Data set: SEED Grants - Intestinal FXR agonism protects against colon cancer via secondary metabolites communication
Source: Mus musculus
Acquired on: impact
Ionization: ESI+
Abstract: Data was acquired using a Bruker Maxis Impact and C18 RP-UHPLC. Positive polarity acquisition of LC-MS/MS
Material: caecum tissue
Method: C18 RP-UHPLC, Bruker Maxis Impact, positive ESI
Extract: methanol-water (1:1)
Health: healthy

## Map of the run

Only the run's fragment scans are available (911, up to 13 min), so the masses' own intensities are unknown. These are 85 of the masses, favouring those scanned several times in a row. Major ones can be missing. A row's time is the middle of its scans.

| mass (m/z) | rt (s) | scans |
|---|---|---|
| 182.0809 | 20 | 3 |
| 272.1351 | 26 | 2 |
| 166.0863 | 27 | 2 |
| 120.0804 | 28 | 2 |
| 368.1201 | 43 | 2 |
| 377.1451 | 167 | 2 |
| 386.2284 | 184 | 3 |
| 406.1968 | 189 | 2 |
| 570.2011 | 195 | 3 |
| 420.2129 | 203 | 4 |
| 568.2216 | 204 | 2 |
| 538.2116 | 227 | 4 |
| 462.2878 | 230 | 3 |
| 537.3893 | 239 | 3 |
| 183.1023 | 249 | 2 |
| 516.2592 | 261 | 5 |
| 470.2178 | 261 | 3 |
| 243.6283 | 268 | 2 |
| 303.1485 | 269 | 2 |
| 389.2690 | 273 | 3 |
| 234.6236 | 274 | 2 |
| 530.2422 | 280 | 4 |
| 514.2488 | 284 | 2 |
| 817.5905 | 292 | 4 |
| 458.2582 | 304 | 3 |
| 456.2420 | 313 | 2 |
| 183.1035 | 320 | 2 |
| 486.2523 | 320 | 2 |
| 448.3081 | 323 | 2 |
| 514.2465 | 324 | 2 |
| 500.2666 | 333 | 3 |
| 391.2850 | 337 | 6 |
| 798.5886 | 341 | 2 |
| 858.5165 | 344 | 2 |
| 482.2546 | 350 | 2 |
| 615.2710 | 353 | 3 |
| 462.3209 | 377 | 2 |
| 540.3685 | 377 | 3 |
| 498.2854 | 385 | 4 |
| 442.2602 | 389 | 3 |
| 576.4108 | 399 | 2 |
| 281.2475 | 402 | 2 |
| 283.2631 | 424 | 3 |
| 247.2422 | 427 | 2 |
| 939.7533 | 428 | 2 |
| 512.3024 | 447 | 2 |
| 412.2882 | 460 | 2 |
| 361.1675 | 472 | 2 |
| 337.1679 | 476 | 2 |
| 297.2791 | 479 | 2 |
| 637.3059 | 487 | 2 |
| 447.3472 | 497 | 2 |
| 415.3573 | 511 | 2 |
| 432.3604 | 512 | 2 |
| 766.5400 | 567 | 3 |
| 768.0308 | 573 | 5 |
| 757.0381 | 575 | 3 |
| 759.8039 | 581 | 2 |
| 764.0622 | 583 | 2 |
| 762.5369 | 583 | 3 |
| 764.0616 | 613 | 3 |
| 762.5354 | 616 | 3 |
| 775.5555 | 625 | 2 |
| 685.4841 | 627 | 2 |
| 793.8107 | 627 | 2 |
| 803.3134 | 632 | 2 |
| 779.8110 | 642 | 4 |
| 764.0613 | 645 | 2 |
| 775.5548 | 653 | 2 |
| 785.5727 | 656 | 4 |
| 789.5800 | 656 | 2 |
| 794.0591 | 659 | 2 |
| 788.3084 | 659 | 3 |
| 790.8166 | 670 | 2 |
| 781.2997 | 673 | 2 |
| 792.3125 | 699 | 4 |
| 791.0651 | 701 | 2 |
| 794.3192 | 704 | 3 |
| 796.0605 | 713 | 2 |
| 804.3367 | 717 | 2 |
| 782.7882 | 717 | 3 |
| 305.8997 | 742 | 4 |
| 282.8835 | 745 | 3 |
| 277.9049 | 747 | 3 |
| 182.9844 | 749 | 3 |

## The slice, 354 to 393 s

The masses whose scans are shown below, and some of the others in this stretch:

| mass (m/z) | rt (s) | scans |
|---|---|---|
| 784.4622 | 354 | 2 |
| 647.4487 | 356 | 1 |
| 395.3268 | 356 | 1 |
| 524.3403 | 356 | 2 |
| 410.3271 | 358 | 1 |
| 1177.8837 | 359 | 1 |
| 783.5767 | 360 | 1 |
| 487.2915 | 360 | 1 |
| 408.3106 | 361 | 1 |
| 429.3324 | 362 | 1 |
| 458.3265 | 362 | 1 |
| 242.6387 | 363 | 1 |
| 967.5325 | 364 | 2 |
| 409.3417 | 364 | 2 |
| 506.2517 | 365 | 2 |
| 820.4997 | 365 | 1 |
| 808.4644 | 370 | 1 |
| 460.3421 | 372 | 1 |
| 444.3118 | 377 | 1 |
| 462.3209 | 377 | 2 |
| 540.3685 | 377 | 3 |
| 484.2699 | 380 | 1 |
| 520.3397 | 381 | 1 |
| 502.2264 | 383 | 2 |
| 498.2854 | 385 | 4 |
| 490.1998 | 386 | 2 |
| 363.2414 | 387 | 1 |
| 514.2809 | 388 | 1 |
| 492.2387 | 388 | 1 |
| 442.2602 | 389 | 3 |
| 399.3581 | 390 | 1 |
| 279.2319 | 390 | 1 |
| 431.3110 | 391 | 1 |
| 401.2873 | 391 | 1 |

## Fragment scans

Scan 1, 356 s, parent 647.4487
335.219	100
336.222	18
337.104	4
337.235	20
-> The ion is C36H64NaO8+. (p = 0.98)

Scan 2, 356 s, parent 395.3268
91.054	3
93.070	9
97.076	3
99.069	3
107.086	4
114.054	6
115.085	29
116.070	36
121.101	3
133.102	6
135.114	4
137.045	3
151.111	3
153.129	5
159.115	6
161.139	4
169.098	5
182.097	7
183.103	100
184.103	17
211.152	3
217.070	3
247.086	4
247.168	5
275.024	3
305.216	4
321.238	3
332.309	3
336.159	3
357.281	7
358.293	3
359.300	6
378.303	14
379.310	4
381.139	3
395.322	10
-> Likely formula C23H42N2O3 ([M+H]+, ion C23H43N2O3+). (p = 0.85).
Assigned peaks:
93.070: C7H9+
107.086: C8H11+
114.054: C5H8NO2+
115.085: C5H11N2O+
116.070: C5H10NO2+
133.102: C10H13+
169.098: C8H13N2O2+
182.097: C13H12N+
395.322: C23H43N2O3+ precursor

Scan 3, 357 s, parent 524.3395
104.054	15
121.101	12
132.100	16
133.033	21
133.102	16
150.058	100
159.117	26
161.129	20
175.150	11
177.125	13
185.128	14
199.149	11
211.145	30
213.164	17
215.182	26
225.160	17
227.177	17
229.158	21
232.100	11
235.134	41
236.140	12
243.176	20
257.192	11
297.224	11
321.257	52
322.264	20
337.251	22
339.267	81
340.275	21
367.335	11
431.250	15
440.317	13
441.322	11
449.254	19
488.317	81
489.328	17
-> The ion is C29H50NO5S+. (p = 0.96). Class: Steroids and steroid derivatives. A better scan would help confirm this.
Ranked candidates for C29H49NO5S [M+H]+:
Met-CDCA, CSCCC(NC(=O)CCC(C)C1CCC2C3C(O)CC4CC(O)CCC4(C)C3CCC12C)C(=O)O (0.08)
Met-DCA, CSCCC(NC(=O)CCC(C)C1CCC2C3CCC4CC(O)CCC4(C)C3CC(O)C12C)C(=O)O (0.05)
other (0.87)
Assigned peaks:
104.054: C4H10NS+
121.101: C9H13+
133.033: C5H9O2S+
133.102: C10H13+
150.058: C5H12NO2S+
159.117: C12H15+
175.150: C10H23S+
199.149: C15H19+
213.164: C16H21+
215.182: C13H27S+
229.158: C16H21O+
232.100: C10H18NO3S+
235.134: C14H19O3+
243.176: C14H27OS+
297.224: C18H33OS+
339.267: C24H35O+
367.335: C27H43+
488.317: C29H46NO3S+ (loss of 2 H2O)

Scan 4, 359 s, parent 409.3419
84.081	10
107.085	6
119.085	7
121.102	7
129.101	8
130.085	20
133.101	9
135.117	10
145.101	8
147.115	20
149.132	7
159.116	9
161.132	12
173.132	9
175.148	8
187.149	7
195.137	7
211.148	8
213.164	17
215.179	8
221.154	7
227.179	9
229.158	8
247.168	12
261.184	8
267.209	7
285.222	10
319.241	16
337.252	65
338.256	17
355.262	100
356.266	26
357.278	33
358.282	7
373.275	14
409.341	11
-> The ion is C24H45N2O3+. A better scan would help confirm this. Some main peaks are unassigned, so the spectrum may be mixed.

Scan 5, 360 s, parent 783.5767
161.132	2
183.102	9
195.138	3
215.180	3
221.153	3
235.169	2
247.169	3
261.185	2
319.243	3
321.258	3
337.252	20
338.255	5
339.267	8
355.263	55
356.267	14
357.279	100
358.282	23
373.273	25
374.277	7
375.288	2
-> Tentatively CC(CCC(=O)O)C1CCC2C3C(O)CC4CC(OC(=O)CCC(C)C5CCC6C7C(O)CC8CC(O)CCC8(C)C7CC(O)C56C)CCC4(C)C3CCC12C or a related isomer (C48H78O8, [M+H]+). (p = 0.52).
Ranked candidates for C48H78O8 [M+H]+:
CC(CCC(=O)O)C1CCC2C3C(O)CC4CC(OC(=O)CCC(C)C5CCC6C7C(O)CC8CC(O)CCC8(C)C7CC(O)C56C)CCC4(C)C3CCC12C (0.38)
CC(CCC(=O)OC1CCC2(C)C(C1)CC(O)C1C2CC(O)C2(C)C(C(C)CCC(=O)O)CCC12)C1CCC2C3CCC4CC(O)CCC4(C)C3CC(O)C12C (0.10)
CC(CCC(=O)OC1CCC2(C)C(C1)CC(O)C1C2CC(O)C2(C)C(C(C)CCC(=O)O)CCC12)C1CCC2C3C(O)CC4CC(O)CCC4(C)C3CCC12C (0.07)
other (0.45)
Assigned peaks:
183.102: C10H15O3+
337.252: C24H33O+
339.267: C24H35O+
355.263: C24H35O2+
357.279: C24H37O2+
373.273: C24H37O3+

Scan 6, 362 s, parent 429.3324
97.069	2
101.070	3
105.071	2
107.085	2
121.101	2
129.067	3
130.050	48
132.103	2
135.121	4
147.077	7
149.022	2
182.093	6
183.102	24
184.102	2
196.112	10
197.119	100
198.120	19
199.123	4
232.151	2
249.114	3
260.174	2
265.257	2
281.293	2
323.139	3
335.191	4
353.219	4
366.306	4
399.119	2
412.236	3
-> The ion is C23H45N2O5+. A better scan would help confirm this. (p = 0.92).
Assigned peaks:
130.050: C5H8NO3+
147.077: C5H11N2O3+
183.102: C10H15O3+
196.112: C14H14N+
197.119: C11H17O3+

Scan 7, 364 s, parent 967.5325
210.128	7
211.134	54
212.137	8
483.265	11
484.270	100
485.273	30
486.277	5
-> A weak lead: LPS 15:0, C21H42NO9P, [2M+H]+. This ion alone may not settle the call. (p = 0.57).
Assigned peaks:
210.128: C15H16N+
211.134: C12H19O3+

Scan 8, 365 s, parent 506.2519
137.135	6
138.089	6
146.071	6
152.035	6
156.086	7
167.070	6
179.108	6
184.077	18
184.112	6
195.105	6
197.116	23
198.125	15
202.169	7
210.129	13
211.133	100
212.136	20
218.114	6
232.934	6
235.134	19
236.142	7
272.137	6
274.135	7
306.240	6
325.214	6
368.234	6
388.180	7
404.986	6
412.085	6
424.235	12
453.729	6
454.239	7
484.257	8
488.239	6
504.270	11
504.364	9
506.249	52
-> Appears at about the same time as scan 7, and the two masses fit one molecule, C21H42NO9P, as [2M+H]+ there and [M+Na]+ here. Going by this scan only: Ranked ion formulas (unconfirmed): C22H40N3O8S+ 0.10.

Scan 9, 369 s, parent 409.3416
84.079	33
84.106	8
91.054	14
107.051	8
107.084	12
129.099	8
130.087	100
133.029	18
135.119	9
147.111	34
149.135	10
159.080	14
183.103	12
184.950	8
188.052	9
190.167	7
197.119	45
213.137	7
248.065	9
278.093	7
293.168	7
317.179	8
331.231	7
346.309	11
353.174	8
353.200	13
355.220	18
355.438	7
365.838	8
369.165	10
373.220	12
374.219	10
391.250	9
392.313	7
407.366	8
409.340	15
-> Likely formula C24H44N2O3 ([M+H]+, ion C24H45N2O3+). (p = 0.89). Class: Carboxylic acids and derivatives.
Assigned peaks:
91.054: C7H7+
107.084: C8H11+
130.087: C6H12NO2+
133.029: C8H5O2+
159.080: C11H11O+
213.137: C14H17N2+
346.309: C23H40NO+ (loss of CH5NO2)
392.313: C24H42NO3+ (loss of NH3)
409.340: C24H45N2O3+ precursor

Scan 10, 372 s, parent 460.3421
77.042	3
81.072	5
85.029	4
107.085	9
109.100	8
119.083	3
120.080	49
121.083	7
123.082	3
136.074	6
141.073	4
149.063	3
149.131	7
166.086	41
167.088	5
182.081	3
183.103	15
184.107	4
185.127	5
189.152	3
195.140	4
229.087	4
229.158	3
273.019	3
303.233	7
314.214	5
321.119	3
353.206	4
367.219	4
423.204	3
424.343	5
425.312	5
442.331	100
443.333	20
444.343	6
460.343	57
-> Ion formula probably C28H46NO4+. (p = 0.87).
Assigned peaks:
107.085: C8H11+
109.100: C8H13+
120.080: C8H10N+
149.131: C11H17+
166.086: C9H12NO2+
303.233: C20H31O2+
314.214: C20H28NO2+
442.331: C28H44NO3+ (loss of H2O)
460.343: C28H46NO4+ precursor

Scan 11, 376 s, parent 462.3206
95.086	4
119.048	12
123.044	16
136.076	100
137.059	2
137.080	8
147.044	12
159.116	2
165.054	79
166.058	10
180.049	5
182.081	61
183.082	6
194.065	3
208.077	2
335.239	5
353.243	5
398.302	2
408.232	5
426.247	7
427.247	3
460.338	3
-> Likely formula C27H43NO5 ([M+H]+, ion C27H44NO5+). (p = 0.97).
Assigned peaks:
119.048: C8H7O+
123.044: C7H7O2+
136.076: C8H10NO+
147.044: C9H7O2+
165.054: C9H9O3+
182.081: C9H12NO3+
335.239: C24H31O+

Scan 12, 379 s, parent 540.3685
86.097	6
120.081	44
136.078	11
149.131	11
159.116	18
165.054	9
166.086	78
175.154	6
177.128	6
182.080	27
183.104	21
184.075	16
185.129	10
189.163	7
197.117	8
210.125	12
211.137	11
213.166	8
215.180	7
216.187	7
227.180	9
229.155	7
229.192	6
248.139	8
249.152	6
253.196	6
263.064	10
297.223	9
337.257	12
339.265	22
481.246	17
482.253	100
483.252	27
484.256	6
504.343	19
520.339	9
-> The ion is C33H50NO5+. (p = 0.97). Class: Steroids and steroid derivatives.
Assigned peaks:
86.097: C5H12N+
120.081: C8H10N+
149.131: C11H17+
159.116: C12H15+
165.054: C9H9O3+
166.086: C9H12NO2+
177.128: C12H17O+
182.080: C9H12NO3+
184.075: C12H10NO+
189.163: C14H21+
197.117: C11H17O3+
215.180: C16H23+
227.180: C17H23+
253.196: C19H25+
297.223: C21H29O+
504.343: C33H46NO3+ (loss of 2 H2O)

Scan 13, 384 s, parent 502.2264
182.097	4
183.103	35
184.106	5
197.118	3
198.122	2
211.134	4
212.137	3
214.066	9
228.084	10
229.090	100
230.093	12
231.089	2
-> Ranked ion formulas (unconfirmed): C21H37NNaO11+ 0.08.

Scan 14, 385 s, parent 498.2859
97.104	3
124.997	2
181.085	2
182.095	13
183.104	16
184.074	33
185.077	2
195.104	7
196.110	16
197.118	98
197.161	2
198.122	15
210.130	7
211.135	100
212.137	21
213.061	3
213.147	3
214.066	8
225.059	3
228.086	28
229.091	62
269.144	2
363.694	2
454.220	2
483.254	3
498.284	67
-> A weak lead: LPS 16:0, C22H44NO9P, [M+H]+. A better scan would help confirm this. (p = 0.52).
Assigned peaks:
197.118: C11H17O3+
228.086: C10H14NO5+
498.284: C22H45NO9P+ precursor

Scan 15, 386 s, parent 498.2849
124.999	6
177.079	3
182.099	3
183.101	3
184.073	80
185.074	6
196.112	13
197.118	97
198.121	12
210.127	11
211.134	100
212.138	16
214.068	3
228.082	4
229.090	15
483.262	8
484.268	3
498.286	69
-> A weak lead: LPS 16:0, C22H44NO9P, [M+H]+. A better scan would help confirm this. (p = 0.56).
Assigned peaks:
124.999: C2H6O4P+
184.073: C5H15NO4P+
196.112: C14H14N+
197.118: C11H17O3+
210.127: C15H16N+
211.134: C12H19O3+
498.286: C22H45NO9P+ precursor

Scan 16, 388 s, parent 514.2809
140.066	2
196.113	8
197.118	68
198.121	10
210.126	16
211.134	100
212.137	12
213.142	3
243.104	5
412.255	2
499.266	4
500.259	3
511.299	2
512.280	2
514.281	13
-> Ion formula probably C32H37N2O4+. The selected precursor is its M+1 isotope peak. (p = 0.75)

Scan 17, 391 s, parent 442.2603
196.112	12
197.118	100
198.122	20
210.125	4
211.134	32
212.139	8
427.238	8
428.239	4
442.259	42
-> Ranked ion formulas (unconfirmed): C26H36NO5+ 0.48.

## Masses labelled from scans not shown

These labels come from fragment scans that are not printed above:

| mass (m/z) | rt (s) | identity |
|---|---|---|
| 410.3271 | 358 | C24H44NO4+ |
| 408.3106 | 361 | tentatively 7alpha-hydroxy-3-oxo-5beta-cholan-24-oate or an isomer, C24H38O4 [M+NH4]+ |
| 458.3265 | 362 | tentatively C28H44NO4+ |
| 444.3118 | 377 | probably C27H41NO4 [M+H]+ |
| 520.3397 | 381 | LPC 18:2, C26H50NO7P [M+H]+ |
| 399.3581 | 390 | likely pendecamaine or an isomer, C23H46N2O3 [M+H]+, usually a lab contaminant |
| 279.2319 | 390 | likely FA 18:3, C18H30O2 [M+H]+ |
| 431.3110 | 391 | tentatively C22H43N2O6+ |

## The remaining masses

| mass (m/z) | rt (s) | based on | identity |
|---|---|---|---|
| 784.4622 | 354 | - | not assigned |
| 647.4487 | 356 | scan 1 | C36H64NaO8+ |
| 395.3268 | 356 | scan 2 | probably C23H42N2O3 [M+H]+ |
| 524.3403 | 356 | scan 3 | probably C29H50NO5S+ |
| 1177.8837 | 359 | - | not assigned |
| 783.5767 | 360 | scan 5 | tentatively CC(CCC(=O)O)C1CCC2C3C(O)CC4CC(OC(=O)CCC(C)C5CCC6C7C(O)CC8CC(O)CCC8(C)C7CC(O)C56C)CCC4(C)C3CCC12C or an isomer, C48H78O8 [M+H]+ |
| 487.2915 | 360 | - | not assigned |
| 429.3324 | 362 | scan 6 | probably C23H45N2O5+ |
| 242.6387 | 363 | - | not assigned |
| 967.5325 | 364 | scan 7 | tentatively LPS 15:0, C21H42NO9P [2M+H]+ |
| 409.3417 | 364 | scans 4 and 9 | probably C24H44N2O3 [M+H]+ |
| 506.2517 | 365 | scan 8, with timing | probably [M+Na]+ of the molecule that gives 967.5325 (tentatively LPS 15:0) |
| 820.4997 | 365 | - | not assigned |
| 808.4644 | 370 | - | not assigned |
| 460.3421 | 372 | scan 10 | tentatively C28H46NO4+ |
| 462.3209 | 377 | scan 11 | probably C27H43NO5 [M+H]+ |
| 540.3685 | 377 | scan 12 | C33H50NO5+ |
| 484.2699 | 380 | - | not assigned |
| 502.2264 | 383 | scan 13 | not assigned |
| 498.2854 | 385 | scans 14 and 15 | tentatively LPS 16:0, C22H44NO9P [M+H]+ |
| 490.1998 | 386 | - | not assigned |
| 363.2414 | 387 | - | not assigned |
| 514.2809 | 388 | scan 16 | perhaps an isotope peak of C32H37N2O4+ |
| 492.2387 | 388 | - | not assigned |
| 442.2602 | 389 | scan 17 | not assigned |
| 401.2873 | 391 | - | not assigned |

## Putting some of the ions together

- At 364 s, 2 masses probably come from one molecule, tentatively LPS 15:0 (C21H42NO9P): 967.5325 [2M+H]+ and 506.2517 [M+Na]+.